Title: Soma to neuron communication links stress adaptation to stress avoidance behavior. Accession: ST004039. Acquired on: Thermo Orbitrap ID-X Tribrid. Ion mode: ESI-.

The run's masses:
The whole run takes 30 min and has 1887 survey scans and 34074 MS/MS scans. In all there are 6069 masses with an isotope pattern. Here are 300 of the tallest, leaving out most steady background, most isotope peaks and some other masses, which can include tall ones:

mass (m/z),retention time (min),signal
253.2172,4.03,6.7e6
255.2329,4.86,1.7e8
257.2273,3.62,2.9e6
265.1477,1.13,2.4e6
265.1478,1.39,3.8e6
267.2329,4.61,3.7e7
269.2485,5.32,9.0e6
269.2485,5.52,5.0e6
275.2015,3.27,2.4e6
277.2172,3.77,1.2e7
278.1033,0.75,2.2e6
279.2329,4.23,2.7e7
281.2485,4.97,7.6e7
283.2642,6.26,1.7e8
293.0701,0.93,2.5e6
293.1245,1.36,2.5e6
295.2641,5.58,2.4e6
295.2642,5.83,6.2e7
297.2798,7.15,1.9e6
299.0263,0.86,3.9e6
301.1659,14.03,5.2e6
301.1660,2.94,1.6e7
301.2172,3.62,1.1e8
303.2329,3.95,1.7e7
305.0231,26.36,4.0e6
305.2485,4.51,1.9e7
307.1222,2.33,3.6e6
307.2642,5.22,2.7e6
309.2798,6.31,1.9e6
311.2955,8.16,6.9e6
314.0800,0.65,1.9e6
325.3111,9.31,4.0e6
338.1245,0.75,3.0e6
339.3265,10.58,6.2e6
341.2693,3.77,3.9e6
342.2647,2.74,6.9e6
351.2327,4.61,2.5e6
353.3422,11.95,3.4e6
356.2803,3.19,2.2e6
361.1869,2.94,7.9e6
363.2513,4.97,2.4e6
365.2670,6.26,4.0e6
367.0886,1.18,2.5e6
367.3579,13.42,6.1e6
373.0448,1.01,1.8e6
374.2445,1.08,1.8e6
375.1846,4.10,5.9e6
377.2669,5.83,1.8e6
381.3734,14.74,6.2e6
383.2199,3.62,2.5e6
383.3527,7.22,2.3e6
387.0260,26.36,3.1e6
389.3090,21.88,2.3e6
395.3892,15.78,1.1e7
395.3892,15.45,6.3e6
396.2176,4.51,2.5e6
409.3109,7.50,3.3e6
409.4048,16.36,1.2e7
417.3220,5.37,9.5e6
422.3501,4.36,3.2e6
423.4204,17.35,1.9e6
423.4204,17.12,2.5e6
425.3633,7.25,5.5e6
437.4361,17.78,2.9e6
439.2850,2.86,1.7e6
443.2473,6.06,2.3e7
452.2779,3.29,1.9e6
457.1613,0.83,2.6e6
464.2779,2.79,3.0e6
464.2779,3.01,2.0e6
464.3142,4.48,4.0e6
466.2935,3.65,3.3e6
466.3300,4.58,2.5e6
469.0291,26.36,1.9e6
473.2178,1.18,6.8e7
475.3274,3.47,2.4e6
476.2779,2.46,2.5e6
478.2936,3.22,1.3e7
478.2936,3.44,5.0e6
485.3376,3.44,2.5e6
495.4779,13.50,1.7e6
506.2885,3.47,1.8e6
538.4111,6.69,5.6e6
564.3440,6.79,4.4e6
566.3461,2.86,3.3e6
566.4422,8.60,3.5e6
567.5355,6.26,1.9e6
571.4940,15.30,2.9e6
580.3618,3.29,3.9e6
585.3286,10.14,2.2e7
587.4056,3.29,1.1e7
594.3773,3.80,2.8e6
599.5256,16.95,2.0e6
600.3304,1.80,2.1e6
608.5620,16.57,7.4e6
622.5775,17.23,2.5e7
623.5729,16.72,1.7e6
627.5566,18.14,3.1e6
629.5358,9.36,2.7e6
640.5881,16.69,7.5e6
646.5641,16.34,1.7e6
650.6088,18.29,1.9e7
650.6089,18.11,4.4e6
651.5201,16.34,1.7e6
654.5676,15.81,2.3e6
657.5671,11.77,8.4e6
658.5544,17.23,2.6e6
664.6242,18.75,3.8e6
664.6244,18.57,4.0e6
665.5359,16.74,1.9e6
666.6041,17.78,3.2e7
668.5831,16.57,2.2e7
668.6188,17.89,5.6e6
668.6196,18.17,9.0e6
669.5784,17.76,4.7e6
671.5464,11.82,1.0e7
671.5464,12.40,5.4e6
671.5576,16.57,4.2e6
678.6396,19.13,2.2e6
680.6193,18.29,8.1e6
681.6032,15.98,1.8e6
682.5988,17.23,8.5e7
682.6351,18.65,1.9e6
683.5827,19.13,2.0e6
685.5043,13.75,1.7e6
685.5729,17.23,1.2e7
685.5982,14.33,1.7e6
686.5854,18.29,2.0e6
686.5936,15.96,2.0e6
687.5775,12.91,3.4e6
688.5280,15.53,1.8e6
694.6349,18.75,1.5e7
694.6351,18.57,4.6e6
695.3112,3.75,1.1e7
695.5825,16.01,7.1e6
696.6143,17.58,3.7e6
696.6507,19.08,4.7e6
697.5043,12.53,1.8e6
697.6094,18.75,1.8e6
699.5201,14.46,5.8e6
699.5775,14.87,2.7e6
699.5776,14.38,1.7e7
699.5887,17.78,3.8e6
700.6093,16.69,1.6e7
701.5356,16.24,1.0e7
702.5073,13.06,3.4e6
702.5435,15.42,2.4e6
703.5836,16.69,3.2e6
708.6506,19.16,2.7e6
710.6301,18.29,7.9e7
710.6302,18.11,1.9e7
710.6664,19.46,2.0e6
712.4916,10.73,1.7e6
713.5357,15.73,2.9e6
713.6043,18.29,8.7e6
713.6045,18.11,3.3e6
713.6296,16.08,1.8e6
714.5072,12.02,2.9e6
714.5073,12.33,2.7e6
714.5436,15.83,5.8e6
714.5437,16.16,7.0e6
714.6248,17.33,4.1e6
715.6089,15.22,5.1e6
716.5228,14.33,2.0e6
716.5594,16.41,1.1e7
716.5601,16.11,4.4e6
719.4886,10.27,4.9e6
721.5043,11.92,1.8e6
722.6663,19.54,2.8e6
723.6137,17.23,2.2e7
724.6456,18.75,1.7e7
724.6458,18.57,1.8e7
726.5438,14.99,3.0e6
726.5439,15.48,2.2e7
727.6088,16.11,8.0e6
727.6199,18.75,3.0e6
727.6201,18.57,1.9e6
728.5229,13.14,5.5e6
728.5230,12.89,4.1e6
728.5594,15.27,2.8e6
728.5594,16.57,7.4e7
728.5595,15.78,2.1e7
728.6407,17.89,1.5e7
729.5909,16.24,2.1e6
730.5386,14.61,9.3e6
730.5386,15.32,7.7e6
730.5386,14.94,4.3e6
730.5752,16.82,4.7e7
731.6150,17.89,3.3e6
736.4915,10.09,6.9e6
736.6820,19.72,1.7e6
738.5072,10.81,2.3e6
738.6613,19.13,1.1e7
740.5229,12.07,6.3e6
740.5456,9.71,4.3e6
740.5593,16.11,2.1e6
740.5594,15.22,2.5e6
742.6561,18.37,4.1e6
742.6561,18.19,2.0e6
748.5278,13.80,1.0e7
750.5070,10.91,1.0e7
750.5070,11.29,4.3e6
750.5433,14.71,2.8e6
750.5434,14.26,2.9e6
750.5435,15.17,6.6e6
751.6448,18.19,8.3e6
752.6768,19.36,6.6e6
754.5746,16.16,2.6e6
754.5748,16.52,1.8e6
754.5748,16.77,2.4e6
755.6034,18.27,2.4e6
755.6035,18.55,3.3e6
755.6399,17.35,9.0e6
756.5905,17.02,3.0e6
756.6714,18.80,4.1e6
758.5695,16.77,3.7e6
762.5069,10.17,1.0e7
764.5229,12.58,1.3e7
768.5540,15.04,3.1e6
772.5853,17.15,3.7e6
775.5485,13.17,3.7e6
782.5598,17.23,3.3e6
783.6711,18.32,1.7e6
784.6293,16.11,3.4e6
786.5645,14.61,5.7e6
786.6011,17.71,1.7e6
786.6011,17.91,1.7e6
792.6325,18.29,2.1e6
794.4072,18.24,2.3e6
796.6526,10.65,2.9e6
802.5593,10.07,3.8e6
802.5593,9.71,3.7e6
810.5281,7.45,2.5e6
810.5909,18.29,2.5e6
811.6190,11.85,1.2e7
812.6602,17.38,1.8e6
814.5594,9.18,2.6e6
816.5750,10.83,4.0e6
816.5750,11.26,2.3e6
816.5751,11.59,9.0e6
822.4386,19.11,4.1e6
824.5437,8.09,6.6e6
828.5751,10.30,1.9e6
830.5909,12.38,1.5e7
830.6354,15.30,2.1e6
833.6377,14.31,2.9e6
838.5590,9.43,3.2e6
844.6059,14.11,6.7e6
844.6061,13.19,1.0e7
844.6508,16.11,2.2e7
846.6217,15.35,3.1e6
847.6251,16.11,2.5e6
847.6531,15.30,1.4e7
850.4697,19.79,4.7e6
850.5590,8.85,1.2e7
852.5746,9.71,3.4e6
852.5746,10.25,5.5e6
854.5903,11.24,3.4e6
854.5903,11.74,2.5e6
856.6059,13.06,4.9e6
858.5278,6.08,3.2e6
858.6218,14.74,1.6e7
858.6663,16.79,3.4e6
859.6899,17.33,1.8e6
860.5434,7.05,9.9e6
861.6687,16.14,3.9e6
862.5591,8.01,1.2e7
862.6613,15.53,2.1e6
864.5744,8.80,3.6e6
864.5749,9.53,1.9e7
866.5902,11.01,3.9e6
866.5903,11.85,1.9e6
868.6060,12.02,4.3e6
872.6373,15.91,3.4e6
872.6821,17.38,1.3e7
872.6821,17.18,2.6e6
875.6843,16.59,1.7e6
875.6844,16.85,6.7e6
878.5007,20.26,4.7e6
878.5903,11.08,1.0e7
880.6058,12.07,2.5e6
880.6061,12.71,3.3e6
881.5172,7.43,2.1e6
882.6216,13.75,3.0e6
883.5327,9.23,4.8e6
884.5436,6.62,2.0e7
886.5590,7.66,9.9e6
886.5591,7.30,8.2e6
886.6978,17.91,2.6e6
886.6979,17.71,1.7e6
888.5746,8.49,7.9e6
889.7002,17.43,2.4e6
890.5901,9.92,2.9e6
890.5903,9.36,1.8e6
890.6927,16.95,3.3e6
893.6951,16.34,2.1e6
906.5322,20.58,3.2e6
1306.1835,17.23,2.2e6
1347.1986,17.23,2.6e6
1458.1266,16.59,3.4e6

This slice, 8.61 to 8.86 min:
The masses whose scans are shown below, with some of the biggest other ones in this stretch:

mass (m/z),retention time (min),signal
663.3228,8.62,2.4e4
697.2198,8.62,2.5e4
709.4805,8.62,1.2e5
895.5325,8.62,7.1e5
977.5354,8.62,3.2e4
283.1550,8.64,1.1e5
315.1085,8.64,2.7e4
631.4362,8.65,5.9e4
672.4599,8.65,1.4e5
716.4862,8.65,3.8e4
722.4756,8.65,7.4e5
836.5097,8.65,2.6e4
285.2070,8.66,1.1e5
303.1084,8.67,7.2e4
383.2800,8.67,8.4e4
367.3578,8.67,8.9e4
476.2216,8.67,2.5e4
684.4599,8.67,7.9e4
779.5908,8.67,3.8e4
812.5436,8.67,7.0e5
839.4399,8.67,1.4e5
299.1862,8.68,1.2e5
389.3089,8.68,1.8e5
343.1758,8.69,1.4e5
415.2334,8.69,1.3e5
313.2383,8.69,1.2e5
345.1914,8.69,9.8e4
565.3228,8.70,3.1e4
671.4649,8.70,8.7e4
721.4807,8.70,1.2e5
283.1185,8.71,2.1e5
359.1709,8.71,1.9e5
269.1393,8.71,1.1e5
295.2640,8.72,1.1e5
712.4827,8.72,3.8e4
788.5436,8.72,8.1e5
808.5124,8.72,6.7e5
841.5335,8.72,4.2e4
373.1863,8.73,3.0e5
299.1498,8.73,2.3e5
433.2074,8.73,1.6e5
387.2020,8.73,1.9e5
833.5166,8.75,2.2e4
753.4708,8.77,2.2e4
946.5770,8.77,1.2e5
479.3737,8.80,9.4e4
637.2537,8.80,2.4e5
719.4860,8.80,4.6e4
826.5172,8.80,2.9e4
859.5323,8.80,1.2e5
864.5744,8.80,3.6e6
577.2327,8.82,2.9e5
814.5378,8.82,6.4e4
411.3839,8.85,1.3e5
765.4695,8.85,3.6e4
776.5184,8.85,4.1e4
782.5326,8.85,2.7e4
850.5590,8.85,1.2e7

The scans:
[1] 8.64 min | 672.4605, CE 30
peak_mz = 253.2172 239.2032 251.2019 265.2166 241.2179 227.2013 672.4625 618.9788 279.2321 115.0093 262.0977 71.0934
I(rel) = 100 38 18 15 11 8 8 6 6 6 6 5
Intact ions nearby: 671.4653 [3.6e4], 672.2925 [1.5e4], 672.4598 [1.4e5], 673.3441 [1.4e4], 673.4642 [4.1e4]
Ion C36H67NO8P-, likely [M-H]- of C36H68NO8P; structure open. Estimated probability 0.98.
Fragment ions: 672.4625 C36H67NO8P- precursor; 279.2321 C18H31O2-; 265.2166 C17H29O2-; 253.2172 C16H29O2-; 251.2019 C16H27O2-; 241.2179 C15H29O2-; 227.2013 C14H27O2-

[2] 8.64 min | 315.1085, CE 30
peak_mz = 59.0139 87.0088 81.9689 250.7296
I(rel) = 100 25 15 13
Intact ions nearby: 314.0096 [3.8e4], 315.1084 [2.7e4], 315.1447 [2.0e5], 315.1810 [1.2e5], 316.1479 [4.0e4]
Tentative composition C14H19O8-. Estimated probability 0.82. The spectrum may be mixed.
Fragment ions: 87.0088 C3H3O3-; 59.0139 C2H3O2-

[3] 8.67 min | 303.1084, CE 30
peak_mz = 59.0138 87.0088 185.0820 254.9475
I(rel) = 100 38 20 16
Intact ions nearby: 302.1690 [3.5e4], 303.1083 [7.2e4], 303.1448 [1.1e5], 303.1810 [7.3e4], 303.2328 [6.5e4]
Ion formula C13H19O8-; adduct and structure open. A better scan would help confirm this. Estimated probability 0.91. The spectrum may be mixed.
Fragment ions: 185.0820 C9H13O4-; 87.0088 C3H3O3-; 59.0138 C2H3O2-

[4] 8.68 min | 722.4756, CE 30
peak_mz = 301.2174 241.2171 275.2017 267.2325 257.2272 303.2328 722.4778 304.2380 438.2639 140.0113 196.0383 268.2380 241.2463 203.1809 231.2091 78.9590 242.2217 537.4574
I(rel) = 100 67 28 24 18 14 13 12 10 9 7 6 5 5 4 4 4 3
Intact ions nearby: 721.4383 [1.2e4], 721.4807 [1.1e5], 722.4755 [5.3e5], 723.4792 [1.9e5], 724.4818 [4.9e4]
Ion C40H69NO8P-, likely [M-H]- of C40H70NO8P; structure open. Estimated probability 0.98.
Fragment ions: 722.4778 C40H69NO8P- precursor; 303.2328 C20H31O2-; 301.2174 C20H29O2-; 275.2017 C18H27O2-; 267.2325 C17H31O2-; 257.2272 C19H29-; 241.2171 C15H29O2-; 203.1809 C15H23-; 196.0383 C5H11NO5P-; 140.0113 C2H7NO4P-

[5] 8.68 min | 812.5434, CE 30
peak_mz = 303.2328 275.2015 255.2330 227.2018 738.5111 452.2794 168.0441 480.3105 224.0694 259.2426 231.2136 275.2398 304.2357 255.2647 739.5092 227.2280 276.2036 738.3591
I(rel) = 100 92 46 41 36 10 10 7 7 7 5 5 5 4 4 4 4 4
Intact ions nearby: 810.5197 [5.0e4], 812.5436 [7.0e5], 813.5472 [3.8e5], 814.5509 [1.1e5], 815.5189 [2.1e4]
PC 34:4, C42H76NO8P, [M+CH3COO]-; phosphatidylcholine by its class-specific fragments.
Fragment ions: 480.3105 C23H47NO7P-; 452.2794 C21H43NO7P-; 303.2328 C20H31O2-; 275.2015 C18H27O2-; 259.2426 C19H31-; 255.2330 C16H31O2-; 227.2018 C14H27O2-; 224.0694 C7H15NO5P-

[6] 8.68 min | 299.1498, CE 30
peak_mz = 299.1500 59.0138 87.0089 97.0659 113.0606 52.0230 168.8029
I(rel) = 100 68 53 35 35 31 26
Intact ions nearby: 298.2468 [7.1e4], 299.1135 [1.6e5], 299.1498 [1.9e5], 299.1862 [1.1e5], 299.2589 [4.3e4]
Ion formula C15H23O6-; adduct and structure open. Estimated probability 0.96.
Fragment ions: 299.1500 C15H23O6- precursor; 113.0606 C6H9O2-; 97.0659 C6H9O-; 87.0089 C3H3O3-; 59.0138 C2H3O2-

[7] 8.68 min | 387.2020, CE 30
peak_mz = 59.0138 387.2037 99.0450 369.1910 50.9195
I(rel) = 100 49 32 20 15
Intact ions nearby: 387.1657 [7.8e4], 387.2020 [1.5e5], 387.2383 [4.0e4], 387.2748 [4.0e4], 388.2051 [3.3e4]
Ion formula C19H31O8-; adduct and structure open. Estimated probability 0.99.
Fragment ions: 387.2037 C19H31O8- precursor; 369.1910 C19H29O7-; 99.0450 C5H7O2-; 59.0138 C2H3O2-

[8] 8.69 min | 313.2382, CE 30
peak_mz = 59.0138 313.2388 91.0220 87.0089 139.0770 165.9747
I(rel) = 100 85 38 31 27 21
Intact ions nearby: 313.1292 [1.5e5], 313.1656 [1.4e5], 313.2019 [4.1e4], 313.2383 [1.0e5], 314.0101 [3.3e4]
Ion formula C18H33O4-; adduct and structure open. Estimated probability 0.99.
Fragment ions: 313.2388 C18H33O4- precursor; 139.0770 C8H11O2-; 87.0089 C3H3O3-; 59.0138 C2H3O2-

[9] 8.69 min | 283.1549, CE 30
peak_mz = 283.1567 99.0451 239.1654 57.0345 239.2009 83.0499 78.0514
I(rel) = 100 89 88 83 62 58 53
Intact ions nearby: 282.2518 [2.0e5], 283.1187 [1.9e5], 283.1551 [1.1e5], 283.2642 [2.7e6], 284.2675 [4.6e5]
Ion formula C15H23O5-; adduct and structure open. Estimated probability 1.00.
Fragment ions: 283.1567 C15H23O5- precursor; 239.1654 C14H23O3-; 99.0451 C5H7O2-; 83.0499 C5H7O-; 57.0345 C3H5O-

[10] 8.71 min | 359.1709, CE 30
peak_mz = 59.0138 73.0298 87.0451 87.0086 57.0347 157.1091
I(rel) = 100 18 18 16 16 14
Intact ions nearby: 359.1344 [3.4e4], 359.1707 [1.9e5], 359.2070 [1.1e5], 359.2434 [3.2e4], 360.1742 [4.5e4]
Ion formula C17H27O8-; adduct and structure open. Estimated probability 0.99.
Fragment ions: 87.0451 C4H7O2-; 87.0086 C3H3O3-; 73.0298 C3H5O2-; 59.0138 C2H3O2-; 57.0347 C3H5O-

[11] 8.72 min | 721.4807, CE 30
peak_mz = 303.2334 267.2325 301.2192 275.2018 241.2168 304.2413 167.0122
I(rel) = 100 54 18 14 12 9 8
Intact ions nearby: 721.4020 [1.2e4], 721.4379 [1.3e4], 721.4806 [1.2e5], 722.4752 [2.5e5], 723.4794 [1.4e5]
Ion C41H70O8P-, likely [M-H]- of C41H71O8P; structure open. Estimated probability 0.95.
Fragment ions: 303.2334 C20H31O2-; 275.2018 C18H27O2-; 267.2325 C17H31O2-; 241.2168 C15H29O2-; 167.0122 C4H8O5P-
Candidates for C41H71O8P [M-H]-, with the chance of each: CCC=CCC=CCC=CCC=CCCCCCCC(=O)OC(COC(=O)CCCCCCCC=CCCCCCCC)COP(=O)(O)OC, p=46%; CCC=CCC=CCC=CCC=CCCCCC(=O)OC(COC(=O)CCCCCCCC=CCCCCCCCC)COP(=O)(O)OCC, p=3%; none of these, p=51%

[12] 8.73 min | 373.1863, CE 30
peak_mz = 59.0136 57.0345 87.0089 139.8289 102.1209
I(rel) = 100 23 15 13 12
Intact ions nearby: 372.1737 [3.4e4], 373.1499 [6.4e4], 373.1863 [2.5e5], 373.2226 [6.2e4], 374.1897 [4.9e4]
Ion formula C18H29O8-; adduct and structure open. Estimated probability 0.97.
Fragment ions: 87.0089 C3H3O3-; 59.0136 C2H3O2-; 57.0345 C3H5O-

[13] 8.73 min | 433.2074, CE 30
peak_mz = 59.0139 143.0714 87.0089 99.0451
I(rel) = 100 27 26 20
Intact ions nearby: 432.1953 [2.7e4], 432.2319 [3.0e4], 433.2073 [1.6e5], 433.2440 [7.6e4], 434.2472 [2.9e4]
Ion formula C20H33O10-; adduct and structure open. Estimated probability 0.97.
Fragment ions: 143.0714 C7H11O3-; 99.0451 C5H7O2-; 87.0089 C3H3O3-; 59.0139 C2H3O2-

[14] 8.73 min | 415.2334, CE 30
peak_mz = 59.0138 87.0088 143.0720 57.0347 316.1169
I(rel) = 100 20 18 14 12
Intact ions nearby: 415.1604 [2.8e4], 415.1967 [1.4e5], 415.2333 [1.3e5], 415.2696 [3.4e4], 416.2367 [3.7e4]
Ion formula C21H35O8-; adduct and structure open. Estimated probability 0.98.
Fragment ions: 316.1169 C14H20O8-•; 143.0720 C7H11O3-; 87.0088 C3H3O3-; 59.0138 C2H3O2-; 57.0347 C3H5O-

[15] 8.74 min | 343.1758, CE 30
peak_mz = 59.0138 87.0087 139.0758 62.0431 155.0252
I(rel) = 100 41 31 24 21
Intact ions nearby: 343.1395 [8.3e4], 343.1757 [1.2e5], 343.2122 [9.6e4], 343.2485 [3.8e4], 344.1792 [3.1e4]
Ion formula C17H27O7-; adduct and structure open. Estimated probability 0.96.
Fragment ions: 139.0758 C8H11O2-; 87.0087 C3H3O3-; 59.0138 C2H3O2-

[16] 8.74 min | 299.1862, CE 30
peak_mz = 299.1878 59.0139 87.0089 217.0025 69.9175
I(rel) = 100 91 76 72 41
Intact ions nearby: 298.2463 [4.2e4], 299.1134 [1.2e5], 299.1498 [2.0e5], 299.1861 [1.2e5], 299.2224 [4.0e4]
Ion formula C16H27O5-; adduct and structure open. Estimated probability 0.92.
Fragment ions: 299.1878 C16H27O5- precursor; 87.0089 C3H3O3-; 59.0139 C2H3O2-

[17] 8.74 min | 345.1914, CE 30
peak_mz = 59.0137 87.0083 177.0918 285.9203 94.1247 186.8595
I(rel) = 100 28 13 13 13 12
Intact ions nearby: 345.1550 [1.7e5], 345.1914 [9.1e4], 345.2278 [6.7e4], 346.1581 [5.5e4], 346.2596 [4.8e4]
Tentative composition C17H29O7-. Estimated probability 0.65. The spectrum may be mixed.
Fragment ions: 177.0918 C11H13O2-; 87.0083 C3H3O3-; 59.0137 C2H3O2-

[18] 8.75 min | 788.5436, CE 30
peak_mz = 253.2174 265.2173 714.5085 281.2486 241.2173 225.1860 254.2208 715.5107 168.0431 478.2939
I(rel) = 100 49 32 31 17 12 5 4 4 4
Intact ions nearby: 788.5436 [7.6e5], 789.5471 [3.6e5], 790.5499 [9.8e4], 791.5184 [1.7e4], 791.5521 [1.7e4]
PC 16:1_16:1, C40H76NO8P, [M+CH3COO]-; phosphatidylcholine by its class-specific fragments.
Fragment ions: 714.5085 C39H73NO8P-; 281.2486 C18H33O2-; 265.2173 C17H29O2-; 253.2174 C16H29O2-; 241.2173 C15H29O2-; 225.1860 C14H25O2-; 168.0431 C4H11NO4P-

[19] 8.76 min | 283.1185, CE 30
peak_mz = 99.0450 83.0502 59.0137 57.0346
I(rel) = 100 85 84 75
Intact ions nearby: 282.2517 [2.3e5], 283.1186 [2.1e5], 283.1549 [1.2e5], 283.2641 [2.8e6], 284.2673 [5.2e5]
Ion formula C14H19O6-; adduct and structure open. Estimated probability 0.95.
Fragment ions: 99.0450 C5H7O2-; 83.0502 C5H7O-; 59.0137 C2H3O2-; 57.0346 C3H5O-

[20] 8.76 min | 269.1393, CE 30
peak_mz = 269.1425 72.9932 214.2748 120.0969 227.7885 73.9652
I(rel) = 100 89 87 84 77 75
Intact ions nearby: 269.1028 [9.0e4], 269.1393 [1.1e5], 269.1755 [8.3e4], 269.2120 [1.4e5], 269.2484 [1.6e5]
Tentative composition C14H21O5-. The spectrum may be mixed.

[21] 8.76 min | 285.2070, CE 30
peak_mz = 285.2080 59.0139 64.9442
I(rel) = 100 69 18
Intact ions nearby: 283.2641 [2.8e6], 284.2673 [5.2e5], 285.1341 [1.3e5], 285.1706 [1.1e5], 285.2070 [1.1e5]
Ion formula C16H29O4-; adduct and structure open. A better scan would help confirm this. Estimated probability 0.97. The spectrum may be mixed.
Fragment ions: 285.2080 C16H29O4- precursor; 59.0139 C2H3O2-

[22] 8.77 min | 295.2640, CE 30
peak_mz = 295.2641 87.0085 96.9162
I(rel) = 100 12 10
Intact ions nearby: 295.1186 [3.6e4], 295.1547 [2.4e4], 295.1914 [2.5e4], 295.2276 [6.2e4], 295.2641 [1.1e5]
Tentative composition C19H35O2-. This ion alone may not settle the call. The spectrum may be mixed.

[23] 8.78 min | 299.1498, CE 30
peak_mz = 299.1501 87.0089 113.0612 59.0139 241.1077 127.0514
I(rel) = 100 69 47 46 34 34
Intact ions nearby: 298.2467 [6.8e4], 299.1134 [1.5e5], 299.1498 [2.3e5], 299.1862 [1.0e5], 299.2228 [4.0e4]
Tentative composition C15H23O6-. Estimated probability 0.54. The spectrum may be mixed.
Fragment ions: 299.1501 C15H23O6- precursor; 241.1077 C12H17O5-; 113.0612 C6H9O2-; 87.0089 C3H3O3-; 59.0139 C2H3O2-

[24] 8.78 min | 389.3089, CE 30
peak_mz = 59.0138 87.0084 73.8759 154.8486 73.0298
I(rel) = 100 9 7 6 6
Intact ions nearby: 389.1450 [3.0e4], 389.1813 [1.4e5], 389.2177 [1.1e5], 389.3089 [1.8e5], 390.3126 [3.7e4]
Tentative formulas, best first: C22H45O3S- 0.57. The first would be C22H46O3S as [M-H]-. Under C22H45O3S-: fragments: 87.0084 C3H3O3-, 73.0298 C3H5O2-, 59.0138 C2H3O2-. The spectrum may be mixed.

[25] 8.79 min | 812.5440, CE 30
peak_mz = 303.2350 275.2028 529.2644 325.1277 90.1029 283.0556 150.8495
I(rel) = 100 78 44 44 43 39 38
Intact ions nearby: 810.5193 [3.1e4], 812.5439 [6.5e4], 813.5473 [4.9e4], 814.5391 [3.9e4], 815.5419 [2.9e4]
Tentative composition C44H79NO10P-.

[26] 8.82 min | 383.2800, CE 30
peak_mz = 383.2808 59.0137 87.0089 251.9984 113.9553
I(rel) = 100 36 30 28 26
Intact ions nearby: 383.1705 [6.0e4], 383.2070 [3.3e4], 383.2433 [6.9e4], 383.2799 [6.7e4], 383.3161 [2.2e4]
Ion formula C22H39O5-; adduct and structure open. Estimated probability 0.90.
Fragment ions: 383.2808 C22H39O5- precursor; 87.0089 C3H3O3-; 59.0137 C2H3O2-

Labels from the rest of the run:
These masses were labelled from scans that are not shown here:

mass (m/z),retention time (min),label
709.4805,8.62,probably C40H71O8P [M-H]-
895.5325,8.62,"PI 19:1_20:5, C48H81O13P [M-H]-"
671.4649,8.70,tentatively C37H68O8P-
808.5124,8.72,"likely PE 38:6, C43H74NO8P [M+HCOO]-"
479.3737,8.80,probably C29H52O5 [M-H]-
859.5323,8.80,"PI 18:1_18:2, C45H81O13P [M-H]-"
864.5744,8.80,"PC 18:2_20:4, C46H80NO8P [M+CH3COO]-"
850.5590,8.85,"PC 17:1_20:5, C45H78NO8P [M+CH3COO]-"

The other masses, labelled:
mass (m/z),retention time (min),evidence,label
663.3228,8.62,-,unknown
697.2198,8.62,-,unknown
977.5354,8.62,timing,probably [M-H+CH3COONa]- of the molecule that gives 895.5325 (PI 19:1_20:5)
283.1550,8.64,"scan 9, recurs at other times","C15H23O5- (perhaps background, or a peak's tail)"
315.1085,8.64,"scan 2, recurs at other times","tentatively C14H19O8- (the spectrum may be mixed) (perhaps background, or a peak's tail)"
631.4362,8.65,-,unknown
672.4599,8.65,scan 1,probably C36H68NO8P [M-H]-
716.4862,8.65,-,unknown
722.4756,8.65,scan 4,probably C40H70NO8P [M-H]-
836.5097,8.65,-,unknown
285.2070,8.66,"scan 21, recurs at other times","probably C16H29O4- (the spectrum may be mixed) (perhaps background, or a peak's tail)"
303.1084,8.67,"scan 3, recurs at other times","probably C13H19O8- (the spectrum may be mixed) (perhaps background, or a peak's tail)"
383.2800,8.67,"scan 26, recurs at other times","C22H39O5- (perhaps background, or a peak's tail)"
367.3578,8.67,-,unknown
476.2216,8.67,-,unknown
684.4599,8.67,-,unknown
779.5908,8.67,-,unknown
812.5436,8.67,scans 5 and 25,"PC 34:4, C42H76NO8P [M+CH3COO]-"
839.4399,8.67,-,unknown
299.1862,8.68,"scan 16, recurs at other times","C16H27O5- (perhaps background, or a peak's tail)"
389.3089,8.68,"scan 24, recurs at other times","unknown (perhaps background, or a peak's tail)"
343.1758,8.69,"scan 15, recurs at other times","C17H27O7- (perhaps background, or a peak's tail)"
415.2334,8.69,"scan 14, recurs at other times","C21H35O8- (perhaps background, or a peak's tail)"
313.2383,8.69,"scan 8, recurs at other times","C18H33O4- (perhaps background, or a peak's tail)"
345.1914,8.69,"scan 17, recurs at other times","tentatively C17H29O7- (the spectrum may be mixed) (perhaps background, or a peak's tail)"
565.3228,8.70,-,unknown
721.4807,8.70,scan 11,probably C41H71O8P [M-H]-
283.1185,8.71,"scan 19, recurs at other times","C14H19O6- (perhaps background, or a peak's tail)"
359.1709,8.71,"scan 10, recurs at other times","C17H27O8- (perhaps background, or a peak's tail)"
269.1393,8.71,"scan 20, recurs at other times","tentatively C14H21O5- (the spectrum may be mixed) (perhaps background, or a peak's tail)"
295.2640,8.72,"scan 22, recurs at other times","tentatively C19H35O2- (the spectrum may be mixed) (perhaps background, or a peak's tail)"
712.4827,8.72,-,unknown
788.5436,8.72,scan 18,"PC 16:1_16:1, C40H76NO8P [M+CH3COO]-"
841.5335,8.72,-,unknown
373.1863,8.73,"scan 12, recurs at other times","C18H29O8- (perhaps background, or a peak's tail)"
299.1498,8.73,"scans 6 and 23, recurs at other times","C15H23O6- (perhaps background, or a peak's tail)"
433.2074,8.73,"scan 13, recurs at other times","C20H33O10- (perhaps background, or a peak's tail)"
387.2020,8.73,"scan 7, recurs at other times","C19H31O8- (perhaps background, or a peak's tail)"
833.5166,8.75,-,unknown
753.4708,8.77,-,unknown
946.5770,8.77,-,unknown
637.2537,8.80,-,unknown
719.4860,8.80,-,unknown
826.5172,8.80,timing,probably [M+Cl]- of the molecule that gives 850.5590 (PC 17:1_20:5)
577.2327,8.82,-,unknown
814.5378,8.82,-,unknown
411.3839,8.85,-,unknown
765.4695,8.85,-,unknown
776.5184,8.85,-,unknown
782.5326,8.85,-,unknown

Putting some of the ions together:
- At 8.62 min, 2 masses probably come from one molecule, PI 19:1_20:5 (C48H81O13P): 895.5325 [M-H]- and 977.5354 [M-H+CH3COONa]-.
- At 8.85 min, 2 masses probably come from one molecule, PC 17:1_20:5 (C45H78NO8P): 850.5590 [M+CH3COO]- and 826.5172 [M+Cl]-.